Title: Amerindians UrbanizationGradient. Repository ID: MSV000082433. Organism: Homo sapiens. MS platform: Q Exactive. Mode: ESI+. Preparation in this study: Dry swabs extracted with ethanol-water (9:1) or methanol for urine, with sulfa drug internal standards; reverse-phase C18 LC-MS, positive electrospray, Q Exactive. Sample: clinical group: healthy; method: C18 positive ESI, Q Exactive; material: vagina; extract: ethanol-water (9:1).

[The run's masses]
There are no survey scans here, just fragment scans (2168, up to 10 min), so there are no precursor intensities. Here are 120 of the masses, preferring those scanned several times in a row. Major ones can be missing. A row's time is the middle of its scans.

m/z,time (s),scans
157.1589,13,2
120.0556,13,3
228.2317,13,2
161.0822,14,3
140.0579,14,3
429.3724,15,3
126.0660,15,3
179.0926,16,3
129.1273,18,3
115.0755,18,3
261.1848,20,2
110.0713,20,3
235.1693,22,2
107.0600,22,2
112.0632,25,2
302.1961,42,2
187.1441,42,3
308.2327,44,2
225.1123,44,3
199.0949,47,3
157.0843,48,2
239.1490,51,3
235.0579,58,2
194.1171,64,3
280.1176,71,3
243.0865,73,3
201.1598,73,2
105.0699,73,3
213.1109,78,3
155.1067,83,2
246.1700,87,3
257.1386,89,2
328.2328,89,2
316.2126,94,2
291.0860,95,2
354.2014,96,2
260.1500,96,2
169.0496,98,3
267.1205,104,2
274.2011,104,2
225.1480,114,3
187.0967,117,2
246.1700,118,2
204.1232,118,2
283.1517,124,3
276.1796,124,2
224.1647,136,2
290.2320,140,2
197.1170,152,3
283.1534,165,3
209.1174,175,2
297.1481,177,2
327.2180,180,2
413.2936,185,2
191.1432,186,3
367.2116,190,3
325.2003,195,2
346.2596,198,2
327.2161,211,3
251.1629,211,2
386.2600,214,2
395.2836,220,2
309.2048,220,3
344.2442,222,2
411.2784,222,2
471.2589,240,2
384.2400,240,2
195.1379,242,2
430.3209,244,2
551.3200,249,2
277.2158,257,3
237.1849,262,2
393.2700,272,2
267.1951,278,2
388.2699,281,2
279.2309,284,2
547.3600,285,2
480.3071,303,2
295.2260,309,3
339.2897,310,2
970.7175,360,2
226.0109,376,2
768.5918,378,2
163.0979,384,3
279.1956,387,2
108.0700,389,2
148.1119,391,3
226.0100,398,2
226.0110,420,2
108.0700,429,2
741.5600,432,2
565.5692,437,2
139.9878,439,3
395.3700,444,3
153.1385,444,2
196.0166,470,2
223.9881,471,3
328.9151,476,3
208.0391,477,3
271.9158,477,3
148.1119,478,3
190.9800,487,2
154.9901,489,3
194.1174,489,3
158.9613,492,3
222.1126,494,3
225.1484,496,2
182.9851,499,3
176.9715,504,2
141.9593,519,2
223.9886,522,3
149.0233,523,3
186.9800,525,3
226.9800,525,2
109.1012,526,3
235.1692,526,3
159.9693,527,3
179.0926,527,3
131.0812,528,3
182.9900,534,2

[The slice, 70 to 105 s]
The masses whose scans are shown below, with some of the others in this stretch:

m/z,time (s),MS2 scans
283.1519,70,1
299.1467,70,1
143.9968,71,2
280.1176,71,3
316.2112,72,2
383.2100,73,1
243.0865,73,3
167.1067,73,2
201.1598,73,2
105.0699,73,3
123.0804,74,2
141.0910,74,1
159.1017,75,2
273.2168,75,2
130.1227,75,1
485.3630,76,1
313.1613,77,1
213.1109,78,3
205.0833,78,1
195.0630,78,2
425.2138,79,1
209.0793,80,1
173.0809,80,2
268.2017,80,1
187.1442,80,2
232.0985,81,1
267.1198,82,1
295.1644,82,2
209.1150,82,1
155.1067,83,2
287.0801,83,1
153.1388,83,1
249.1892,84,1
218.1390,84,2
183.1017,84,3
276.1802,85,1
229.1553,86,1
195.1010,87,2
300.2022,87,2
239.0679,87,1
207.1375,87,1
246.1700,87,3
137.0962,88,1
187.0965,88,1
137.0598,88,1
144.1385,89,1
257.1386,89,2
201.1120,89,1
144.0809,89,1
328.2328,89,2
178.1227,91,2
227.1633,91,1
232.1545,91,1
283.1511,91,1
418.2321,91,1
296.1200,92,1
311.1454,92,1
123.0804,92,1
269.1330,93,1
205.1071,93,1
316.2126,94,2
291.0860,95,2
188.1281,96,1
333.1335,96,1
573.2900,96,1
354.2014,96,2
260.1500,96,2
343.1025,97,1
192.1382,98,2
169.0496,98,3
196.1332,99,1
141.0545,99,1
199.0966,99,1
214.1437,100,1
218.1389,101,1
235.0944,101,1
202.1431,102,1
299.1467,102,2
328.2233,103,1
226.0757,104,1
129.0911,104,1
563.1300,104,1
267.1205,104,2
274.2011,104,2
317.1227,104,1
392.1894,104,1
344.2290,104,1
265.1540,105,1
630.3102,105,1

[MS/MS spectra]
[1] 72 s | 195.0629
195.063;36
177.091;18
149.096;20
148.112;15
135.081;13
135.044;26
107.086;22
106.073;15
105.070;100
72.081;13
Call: Tentative composition C8H12NaO4+. A better scan would help confirm this. Estimated probability 0.77.
Peaks: m/z 195.063 C8H12NaO4+ (precursor); m/z 135.044 C8H7O2+

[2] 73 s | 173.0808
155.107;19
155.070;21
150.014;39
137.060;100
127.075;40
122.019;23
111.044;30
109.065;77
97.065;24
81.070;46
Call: C8H13O4+; most likely C8H12O4 as [M+H]+. No structure assigned. Estimated probability 0.79.
Peaks: m/z 155.070 C8H11O3+; m/z 137.060 C8H9O2+; m/z 127.075 C7H11O2+; m/z 111.044 C6H7O2+; m/z 109.065 C7H9O+; m/z 97.065 C6H9O+; m/z 81.070 C6H9+

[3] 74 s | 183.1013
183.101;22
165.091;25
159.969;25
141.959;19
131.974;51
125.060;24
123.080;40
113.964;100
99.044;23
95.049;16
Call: C10H15O3+; most likely C10H14O3 as [M+H]+. No structure assigned.

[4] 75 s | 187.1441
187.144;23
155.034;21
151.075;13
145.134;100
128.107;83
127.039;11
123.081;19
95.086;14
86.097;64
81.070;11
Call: Tentative: N-(5-acetamidopentyl)acetamide (C9H18N2O2, [M+H]+), O=C(C)NCCCCCNC(C)=O, or a close isomer. Belongs to Carboxylic acids and derivatives.
Peaks: m/z 187.144 C9H19N2O2+ (precursor); m/z 145.134 C7H17N2O+; m/z 128.107 C7H14NO+; m/z 86.097 C5H12N+

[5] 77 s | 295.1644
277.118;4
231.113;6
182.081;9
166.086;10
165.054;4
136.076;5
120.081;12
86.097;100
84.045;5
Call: [M+H]+ of C15H22N2O4; a weak lead is H-Leu-Tyr-OH, CC(C)CC(N)C(=O)NC(Cc1ccc(O)cc1)C(=O)O or something close to it. Estimated probability 0.56. Class: Carboxylic acids and derivatives.
Peaks: m/z 231.113 C13H15N2O2+; m/z 182.081 C9H12NO3+; m/z 166.086 C9H12NO2+; m/z 165.054 C9H9O3+; m/z 136.076 C8H10NO+; m/z 120.081 C8H10N+; m/z 86.097 C5H12N+; m/z 84.045 C4H6NO+

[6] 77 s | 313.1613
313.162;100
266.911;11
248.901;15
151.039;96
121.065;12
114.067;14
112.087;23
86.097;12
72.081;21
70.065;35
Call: Small ions: 86.097 C5H12N+, 72.081 C4H10N+, 70.065 C4H8N+. Commonly read as 70.065 (proline immonium), though other structures fit. No formula scored well. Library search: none.

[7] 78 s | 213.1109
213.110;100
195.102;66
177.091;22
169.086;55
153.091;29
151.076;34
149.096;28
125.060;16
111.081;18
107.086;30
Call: Neutral losses: H2O to 195.102, 2 H2O to 177.091, C2H4O2 to 153.091, CH2O2 + H2O to 149.096. Formula candidates: C11H17O4+ 0.89. Under C11H17O4+: assigned product ions: 195.102 C11H15O3+, 177.091 C11H13O2+, 169.086 C9H13O3+, 153.091 C9H13O2+, 151.076 C9H11O2+, 149.096 C10H13O+, 125.060 C7H9O2+, 111.081 C7H11O+, 107.086 C8H11+. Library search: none.

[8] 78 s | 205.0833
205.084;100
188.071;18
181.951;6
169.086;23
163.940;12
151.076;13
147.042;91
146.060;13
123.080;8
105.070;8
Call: Tentative composition C10H14NaO3+. Estimated probability 0.78.
Peaks: m/z 205.084 C10H14NaO3+ (precursor); m/z 169.086 C9H13O3+; m/z 151.076 C9H11O2+; m/z 147.042 C7H8NaO2+; m/z 105.070 C8H9+

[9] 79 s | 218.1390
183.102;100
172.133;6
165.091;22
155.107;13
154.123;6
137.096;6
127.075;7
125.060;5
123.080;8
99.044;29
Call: Ion formula C10H20NO4+; adduct and structure open. Estimated probability 1.00.
Peaks: m/z 183.102 C10H15O3+; m/z 172.133 C9H18NO2+; m/z 165.091 C10H13O2+; m/z 155.107 C9H15O2+; m/z 154.123 C9H16NO+; m/z 137.096 C9H13O+; m/z 127.075 C7H11O2+; m/z 125.060 C7H9O2+; m/z 99.044 C5H7O2+

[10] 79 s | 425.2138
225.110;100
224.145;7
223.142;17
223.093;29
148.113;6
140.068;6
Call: C20H34NaO8+; most likely C20H34O8 as [M+Na]+. No structure assigned. A better scan would help confirm this. Estimated probability 0.75.
Peaks: m/z 225.110 C10H18NaO4+; m/z 223.093 C10H16NaO4+

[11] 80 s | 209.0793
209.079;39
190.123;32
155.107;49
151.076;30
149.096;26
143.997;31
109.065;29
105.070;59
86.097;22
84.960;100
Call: Small ions: 105.070 C8H9+. No formula scored well. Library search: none.

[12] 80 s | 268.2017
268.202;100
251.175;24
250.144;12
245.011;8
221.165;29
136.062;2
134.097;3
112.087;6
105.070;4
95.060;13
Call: C14H26N3O2+; most likely C14H25N3O2 as [M+H]+. No structure assigned. Estimated probability 0.81.
Peaks: m/z 268.202 C14H26N3O2+ (precursor); m/z 251.175 C14H23N2O2+; m/z 221.165 C13H21N2O+; m/z 134.097 C9H12N+; m/z 112.087 C5H10N3+; m/z 105.070 C8H9+; m/z 95.060 C5H7N2+

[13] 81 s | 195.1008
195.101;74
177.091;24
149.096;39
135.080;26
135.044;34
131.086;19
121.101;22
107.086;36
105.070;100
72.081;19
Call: C11H15O3+; most likely C11H14O3 as [M+H]+. No structure assigned. Estimated probability 0.80.
Peaks: m/z 195.101 C11H15O3+ (precursor); m/z 177.091 C11H13O2+; m/z 149.096 C10H13O+; m/z 135.080 C9H11O+; m/z 135.044 C8H7O2+; m/z 131.086 C10H11+; m/z 107.086 C8H11+; m/z 105.070 C8H9+

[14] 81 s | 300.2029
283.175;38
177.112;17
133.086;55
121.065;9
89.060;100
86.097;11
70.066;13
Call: Hexaethylene glycol, OCCOCCOCCOCCOCCOCCO; C12H26O7, [M+NH4]+. No standard was run. Estimated probability 0.92. Class: Organooxygen compounds.
Peaks: m/z 283.175 C12H27O7+; m/z 121.065 C8H9O+; m/z 89.060 C4H9O2+ (*CCOCCO)
Chance of each structure for C12H26O7 [M+NH4]+: Hexaethylene glycol, OCCOCCOCCOCCOCCOCCO: 92%; something else: 8%

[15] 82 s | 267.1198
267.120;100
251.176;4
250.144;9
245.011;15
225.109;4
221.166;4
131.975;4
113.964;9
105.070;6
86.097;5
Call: Neutral losses: C2H2O to 225.109. Small ions: 105.070 C8H9+, 86.097 C5H12N+. Commonly read as 86.097 (leucine or isoleucine immonium), though other structures fit. No formula scored well. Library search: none.

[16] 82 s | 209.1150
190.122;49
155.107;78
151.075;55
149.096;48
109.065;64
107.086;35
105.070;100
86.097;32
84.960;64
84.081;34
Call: Small ions: 86.097 C5H12N+, 84.081 C5H10N+. Commonly read as 86.097 (leucine or isoleucine immonium), 84.081 (lysine or pipecolate immonium), though other structures fit. No formula scored well. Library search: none.

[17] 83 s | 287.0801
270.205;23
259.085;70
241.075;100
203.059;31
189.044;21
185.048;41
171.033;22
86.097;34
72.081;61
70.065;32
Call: Neutral losses: CO to 259.085, CH2O2 to 241.075. Small ions: 86.097 C5H12N+, 72.081 C4H10N+, 70.065 C4H8N+. Commonly read as 86.097 (leucine or isoleucine immonium), 70.065 (proline immonium), though other structures fit. Formula candidates: C12H16ClN2O4+ 0.17; C10H15N4O4S+ 0.10. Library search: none.

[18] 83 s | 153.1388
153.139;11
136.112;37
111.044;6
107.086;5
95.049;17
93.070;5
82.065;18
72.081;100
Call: Ion formula C9H17N2+; adduct and structure open. Estimated probability 1.00.
Peaks: m/z 153.139 C9H17N2+ (precursor); m/z 136.112 C9H14N+; m/z 107.086 C8H11+; m/z 93.070 C7H9+; m/z 82.065 C5H8N+; m/z 72.081 C4H10N+

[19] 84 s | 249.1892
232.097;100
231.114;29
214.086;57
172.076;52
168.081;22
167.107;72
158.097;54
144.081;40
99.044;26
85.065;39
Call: No formula scored well. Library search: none.

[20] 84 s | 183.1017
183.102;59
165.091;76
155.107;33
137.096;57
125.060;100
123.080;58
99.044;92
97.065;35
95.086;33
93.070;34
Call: Ion formula C10H15O3+; adduct and structure open. Estimated probability 1.00.
Peaks: m/z 183.102 C10H15O3+ (precursor); m/z 165.091 C10H13O2+; m/z 155.107 C9H15O2+; m/z 137.096 C9H13O+; m/z 125.060 C7H9O2+; m/z 99.044 C5H7O2+; m/z 97.065 C6H9O+; m/z 95.086 C7H11+; m/z 93.070 C7H9+

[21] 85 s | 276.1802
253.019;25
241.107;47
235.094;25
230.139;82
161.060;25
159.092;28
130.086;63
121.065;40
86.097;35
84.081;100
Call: C13H26NO5+; most likely C13H25NO5 as [M+H]+. No structure assigned. A better scan would help confirm this. Estimated probability 0.74.
Peaks: m/z 230.139 C11H20NO4+; m/z 130.086 C6H12NO2+; m/z 121.065 C8H9O+; m/z 86.097 C5H12N+; m/z 84.081 C5H10N+

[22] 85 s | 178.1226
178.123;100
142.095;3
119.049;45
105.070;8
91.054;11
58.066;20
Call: Ion formula C11H16NO+; adduct and structure open. Estimated probability 1.00.
Peaks: m/z 178.123 C11H16NO+ (precursor); m/z 119.049 C8H7O+; m/z 105.070 C8H9+; m/z 91.054 C7H7+; m/z 58.066 C3H8N+
Chance of each structure for C11H16NO [M]+: (2-formylphenyl)methyl-trimethylazanium, C[N+](C)(C)Cc1ccccc1C=O: 16%; trimethyl(phenacyl)azanium, C[N+](C)(C)CC(=O)c1ccccc1: 9%; (3-formylphenyl)methyl-trimethylazanium, C[N+](C)(C)Cc1cccc(C=O)c1: 6%; something else: 69%

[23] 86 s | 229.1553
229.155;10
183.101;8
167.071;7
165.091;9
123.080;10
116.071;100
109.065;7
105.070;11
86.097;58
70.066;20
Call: C11H21N2O3+; most likely C11H20N2O3 as [M+H]+. No structure assigned. Estimated probability 0.99. Class: Carboxylic acids and derivatives.
Peaks: m/z 229.155 C11H21N2O3+ (precursor); m/z 183.101 C10H15O3+; m/z 165.091 C10H13O2+; m/z 116.071 C5H10NO2+; m/z 109.065 C7H9O+; m/z 105.070 C8H9+; m/z 86.097 C5H12N+; m/z 70.066 C4H8N+
Chance of each structure for C11H20N2O3 [M+H]+: Leucylproline, CC(C)CC(N)C(=O)N1CCCC1C(=O)O: 22%; H-Ile-Pro-OH, CCC(C)C(N)C(=O)N1CCCC1C(=O)O: 6%; something else: 72%

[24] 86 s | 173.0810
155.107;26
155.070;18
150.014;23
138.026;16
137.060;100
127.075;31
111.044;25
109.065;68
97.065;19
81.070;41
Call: Ion formula C8H13O4+; adduct and structure open. Estimated probability 1.00.
Peaks: m/z 155.070 C8H11O3+; m/z 137.060 C8H9O2+; m/z 127.075 C7H11O2+; m/z 111.044 C6H7O2+; m/z 109.065 C7H9O+; m/z 97.065 C6H9O+; m/z 81.070 C6H9+

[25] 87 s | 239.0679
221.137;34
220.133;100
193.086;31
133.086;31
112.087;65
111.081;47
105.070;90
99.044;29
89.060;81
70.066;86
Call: Small ions: 105.070 C8H9+, 89.060 C4H9O2+, 70.066 C4H8N+. Commonly read as 89.060 (polyethylene glycol unit), 70.066 (proline immonium), though other structures fit. No formula scored well. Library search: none.

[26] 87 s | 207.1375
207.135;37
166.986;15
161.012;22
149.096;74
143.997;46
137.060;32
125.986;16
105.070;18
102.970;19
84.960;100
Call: Ion formula C13H19O2+; adduct and structure open. Estimated probability 1.00.
Peaks: m/z 149.096 C10H13O+; m/z 137.060 C8H9O2+; m/z 105.070 C8H9+

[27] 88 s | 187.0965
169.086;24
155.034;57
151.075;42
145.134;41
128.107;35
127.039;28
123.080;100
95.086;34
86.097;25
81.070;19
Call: Neutral losses: H2O to 169.086, 2 H2O to 151.075. Small ions: 95.086 C7H11+, 81.070 C6H9+. No formula scored well. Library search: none.

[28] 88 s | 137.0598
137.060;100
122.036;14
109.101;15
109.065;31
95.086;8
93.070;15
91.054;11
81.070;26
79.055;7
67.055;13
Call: Neutral losses: CO to 109.065, CO2 to 93.070, CH2O2 to 91.054. Small ions: 93.070 C7H9+, 91.054 C7H7+, 81.070 C6H9+, 79.055 C6H7+, 67.055 C5H7+. Commonly read as 91.054 (benzyl or tropylium), though other structures fit. No formula scored well. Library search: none.

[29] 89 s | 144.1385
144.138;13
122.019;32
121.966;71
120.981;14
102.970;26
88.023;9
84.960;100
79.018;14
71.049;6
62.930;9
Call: Ion formula C8H18NO+; adduct and structure open. Much of the strong signal is not assigned to this ion.

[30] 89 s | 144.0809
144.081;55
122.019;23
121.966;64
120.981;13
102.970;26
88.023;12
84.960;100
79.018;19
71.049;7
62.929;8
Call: Tentative composition C10H10N+. A better scan would help confirm this. Much of the strong signal is not assigned to this ion.

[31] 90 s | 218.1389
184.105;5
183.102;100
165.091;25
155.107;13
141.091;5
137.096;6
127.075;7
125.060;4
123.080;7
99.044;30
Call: C10H20NO4+; most likely C10H16O4 as [M+NH4]+. No structure assigned. Estimated probability 0.99.
Peaks: m/z 183.102 C10H15O3+; m/z 165.091 C10H13O2+; m/z 155.107 C9H15O2+; m/z 141.091 C8H13O2+; m/z 137.096 C9H13O+; m/z 127.075 C7H11O2+; m/z 125.060 C7H9O2+; m/z 99.044 C5H7O2+
Chance of each structure for C10H16O4 [M+NH4]+: 6,9-dioxo-decanoic acid, CC(=O)CCC(=O)CCCCC(=O)O: 18%; something else: 82%

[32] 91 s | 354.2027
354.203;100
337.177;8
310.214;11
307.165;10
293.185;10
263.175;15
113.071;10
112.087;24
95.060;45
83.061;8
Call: Tentative composition C17H28N3O5+. Estimated probability 0.72.
Peaks: m/z 354.203 C17H28N3O5+ (precursor); m/z 337.177 C17H25N2O5+; m/z 310.214 C16H28N3O3+; m/z 307.165 C16H23N2O4+; m/z 293.185 C16H25N2O3+; m/z 263.175 C15H23N2O2+; m/z 113.071 C5H9N2O+; m/z 112.087 C5H10N3+; m/z 95.060 C5H7N2+; m/z 83.061 C4H7N2+

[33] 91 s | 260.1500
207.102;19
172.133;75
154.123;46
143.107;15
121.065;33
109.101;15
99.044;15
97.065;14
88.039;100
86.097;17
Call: C12H22NO5+; most likely C12H21NO5 as [M+H]+. No structure assigned. A better scan would help confirm this. Estimated probability 0.70.
Peaks: m/z 207.102 C12H15O3+; m/z 172.133 C9H18NO2+; m/z 154.123 C9H16NO+; m/z 143.107 C8H15O2+; m/z 121.065 C8H9O+; m/z 109.101 C8H13+; m/z 99.044 C5H7O2+; m/z 97.065 C6H9O+; m/z 88.039 C3H6NO2+; m/z 86.097 C5H12N+

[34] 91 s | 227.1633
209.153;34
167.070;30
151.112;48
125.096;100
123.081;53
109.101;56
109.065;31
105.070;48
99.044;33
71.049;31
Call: Neutral losses: H2O to 209.153. Small ions: 109.101 C8H13+, 71.049 C4H7O+. No formula scored well. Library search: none.

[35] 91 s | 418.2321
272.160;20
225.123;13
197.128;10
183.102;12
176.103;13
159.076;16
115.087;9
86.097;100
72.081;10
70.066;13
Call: C17H32N5O7+; most likely C17H31N5O7 as [M+H]+. No structure assigned. Estimated probability 0.96.
Peaks: m/z 272.160 C12H22N3O4+; m/z 225.123 C11H17N2O3+; m/z 197.128 C10H17N2O2+; m/z 183.102 C10H15O3+; m/z 176.103 C6H14N3O3+; m/z 159.076 C6H11N2O3+; m/z 115.087 C5H11N2O+; m/z 86.097 C5H12N+; m/z 72.081 C4H10N+; m/z 70.066 C4H8N+

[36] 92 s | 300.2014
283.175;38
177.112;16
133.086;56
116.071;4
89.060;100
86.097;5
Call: Ion formula C12H30NO7+; adduct and structure open. Estimated probability 1.00.
Peaks: m/z 283.175 C12H27O7+; m/z 89.060 C4H9O2+

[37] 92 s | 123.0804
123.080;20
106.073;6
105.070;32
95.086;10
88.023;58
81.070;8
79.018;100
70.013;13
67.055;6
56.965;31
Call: Ion formula C8H11O+; adduct and structure open. May be an in-source fragment. Estimated probability 1.00.
Peaks: m/z 105.070 C8H9+; m/z 95.086 C7H11+; m/z 81.070 C6H9+; m/z 79.018 C5H3O+; m/z 67.055 C5H7+

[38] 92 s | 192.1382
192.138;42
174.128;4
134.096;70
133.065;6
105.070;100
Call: C12H18NO+; most likely C12H17NO as [M+H]+. No structure assigned. Estimated probability 0.94.
Peaks: m/z 192.138 C12H18NO+ (precursor); m/z 174.128 C12H16N+; m/z 134.096 C9H12N+; m/z 133.065 C9H9O+; m/z 105.070 C8H9+
Chance of each structure for C12H17NO [M+H]+: 4-(2-phenylethylamino)butan-2-one, CC(=O)CCNCCc1ccccc1: 40%; something else: 60%

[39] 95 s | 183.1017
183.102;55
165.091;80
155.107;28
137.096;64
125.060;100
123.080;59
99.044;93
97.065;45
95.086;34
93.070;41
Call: Ion formula C10H15O3+; adduct and structure open. Estimated probability 1.00.
Peaks: m/z 183.102 C10H15O3+ (precursor); m/z 165.091 C10H13O2+; m/z 155.107 C9H15O2+; m/z 137.096 C9H13O+; m/z 125.060 C7H9O2+; m/z 99.044 C5H7O2+; m/z 97.065 C6H9O+; m/z 95.086 C7H11+; m/z 93.070 C7H9+

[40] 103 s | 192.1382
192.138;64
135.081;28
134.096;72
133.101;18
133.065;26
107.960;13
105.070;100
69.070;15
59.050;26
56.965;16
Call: C12H18NO+; most likely C12H17NO as [M+H]+. No structure assigned. Estimated probability 0.92.
Peaks: m/z 192.138 C12H18NO+ (precursor); m/z 135.081 C9H11O+; m/z 134.096 C9H12N+; m/z 133.065 C9H9O+; m/z 105.070 C8H9+; m/z 69.070 C5H9+; m/z 59.050 C3H7O+
Chance of each structure for C12H17NO [M+H]+: 4-(2-phenylethylamino)butan-2-one, CC(=O)CCNCCc1ccccc1: 40%; something else: 60%

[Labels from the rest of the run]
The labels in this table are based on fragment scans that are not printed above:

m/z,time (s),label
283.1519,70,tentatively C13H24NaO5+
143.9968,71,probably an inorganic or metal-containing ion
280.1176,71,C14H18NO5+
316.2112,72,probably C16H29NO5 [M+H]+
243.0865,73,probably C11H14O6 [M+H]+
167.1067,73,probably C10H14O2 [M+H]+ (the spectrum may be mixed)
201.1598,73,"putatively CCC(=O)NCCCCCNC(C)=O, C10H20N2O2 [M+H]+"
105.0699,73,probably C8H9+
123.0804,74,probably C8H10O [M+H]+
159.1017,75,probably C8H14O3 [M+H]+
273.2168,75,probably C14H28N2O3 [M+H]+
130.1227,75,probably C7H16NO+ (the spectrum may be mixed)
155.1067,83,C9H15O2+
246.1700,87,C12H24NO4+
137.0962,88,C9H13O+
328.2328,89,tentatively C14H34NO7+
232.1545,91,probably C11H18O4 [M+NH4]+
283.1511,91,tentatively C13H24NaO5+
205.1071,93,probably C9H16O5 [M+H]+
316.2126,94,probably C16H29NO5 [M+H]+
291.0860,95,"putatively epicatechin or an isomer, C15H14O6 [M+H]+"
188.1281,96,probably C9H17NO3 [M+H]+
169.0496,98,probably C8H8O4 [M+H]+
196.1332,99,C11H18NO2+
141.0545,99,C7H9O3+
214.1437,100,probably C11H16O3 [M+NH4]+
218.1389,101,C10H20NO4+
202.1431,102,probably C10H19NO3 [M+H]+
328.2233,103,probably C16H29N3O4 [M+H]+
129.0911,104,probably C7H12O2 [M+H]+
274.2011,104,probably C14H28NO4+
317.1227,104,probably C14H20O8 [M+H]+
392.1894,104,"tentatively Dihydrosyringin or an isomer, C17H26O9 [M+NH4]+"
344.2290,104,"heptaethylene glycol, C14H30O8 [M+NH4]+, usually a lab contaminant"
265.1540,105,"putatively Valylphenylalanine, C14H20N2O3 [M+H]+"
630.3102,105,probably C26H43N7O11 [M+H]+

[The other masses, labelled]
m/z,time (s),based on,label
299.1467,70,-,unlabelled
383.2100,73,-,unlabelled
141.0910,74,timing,probably [M+H-H2O]+ of the molecule that gives 159.1017 (C8H14O3)
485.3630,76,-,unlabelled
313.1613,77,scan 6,unlabelled
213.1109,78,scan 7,unlabelled
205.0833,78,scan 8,tentatively C10H14NaO3+
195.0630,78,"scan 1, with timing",probably [M+Na]+ of the molecule that gives 173.0809 (C8H12O4)
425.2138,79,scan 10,probably C20H34O8 [M+Na]+
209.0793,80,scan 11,unlabelled
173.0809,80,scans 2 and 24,probably C8H12O4 [M+H]+
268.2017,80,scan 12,probably C14H25N3O2 [M+H]+
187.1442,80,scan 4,"tentatively N-(5-acetamidopentyl)acetamide or an isomer, C9H18N2O2 [M+H]+"
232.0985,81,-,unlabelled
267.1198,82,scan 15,unlabelled
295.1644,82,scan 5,"tentatively H-Leu-Tyr-OH or an isomer, C15H22N2O4 [M+H]+"
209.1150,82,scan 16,unlabelled
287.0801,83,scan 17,unlabelled
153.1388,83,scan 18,C9H17N2+
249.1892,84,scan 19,unlabelled
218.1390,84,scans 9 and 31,probably C10H16O4 [M+NH4]+
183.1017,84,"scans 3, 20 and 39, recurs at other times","probably C10H14O3 [M+H]+ (perhaps background, or a peak's tail)"
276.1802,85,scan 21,probably C13H25NO5 [M+H]+
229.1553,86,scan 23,probably C11H20N2O3 [M+H]+
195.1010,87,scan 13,probably C11H14O3 [M+H]+
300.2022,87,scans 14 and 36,"Hexaethylene glycol, C12H26O7 [M+NH4]+, usually a lab contaminant"
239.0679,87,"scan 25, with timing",probably [M+K]+ of the molecule that gives 218.1390 (C10H16O4)
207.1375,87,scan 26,C13H19O2+
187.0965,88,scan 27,unlabelled
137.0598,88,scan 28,unlabelled
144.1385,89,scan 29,probably C8H18NO+ (the spectrum may be mixed)
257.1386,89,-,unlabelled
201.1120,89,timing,probably [M+H]+ of the molecule that gives 218.1390 (C10H16O4)
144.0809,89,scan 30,tentatively C10H10N+ (the spectrum may be mixed)
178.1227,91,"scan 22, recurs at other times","C11H16NO+ (perhaps background, or a peak's tail)"
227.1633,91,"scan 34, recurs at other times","unlabelled (perhaps background, or a peak's tail)"
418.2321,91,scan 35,probably C17H31N5O7 [M+H]+
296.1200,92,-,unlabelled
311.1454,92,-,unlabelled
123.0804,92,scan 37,C8H11O+
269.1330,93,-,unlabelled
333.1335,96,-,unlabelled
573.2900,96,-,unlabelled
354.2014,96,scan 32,tentatively C17H28N3O5+
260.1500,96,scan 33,probably C12H21NO5 [M+H]+
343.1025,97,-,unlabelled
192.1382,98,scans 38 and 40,probably C12H17NO [M+H]+
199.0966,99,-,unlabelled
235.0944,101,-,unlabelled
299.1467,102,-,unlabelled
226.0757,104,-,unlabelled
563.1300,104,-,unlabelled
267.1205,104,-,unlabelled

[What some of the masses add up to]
- At 75 s, 2 masses probably come from one molecule, C8H14O3: 159.1017 [M+H]+ and 141.0910 [M+H-H2O]+.
- At 80 s, 2 masses probably come from one molecule, C8H12O4: 173.0809 [M+H]+ and 195.0630 [M+Na]+.
- At 84 s, 3 masses probably come from one molecule, C10H16O4: 218.1390 [M+NH4]+, 201.1120 [M+H]+ and 239.0679 [M+K]+.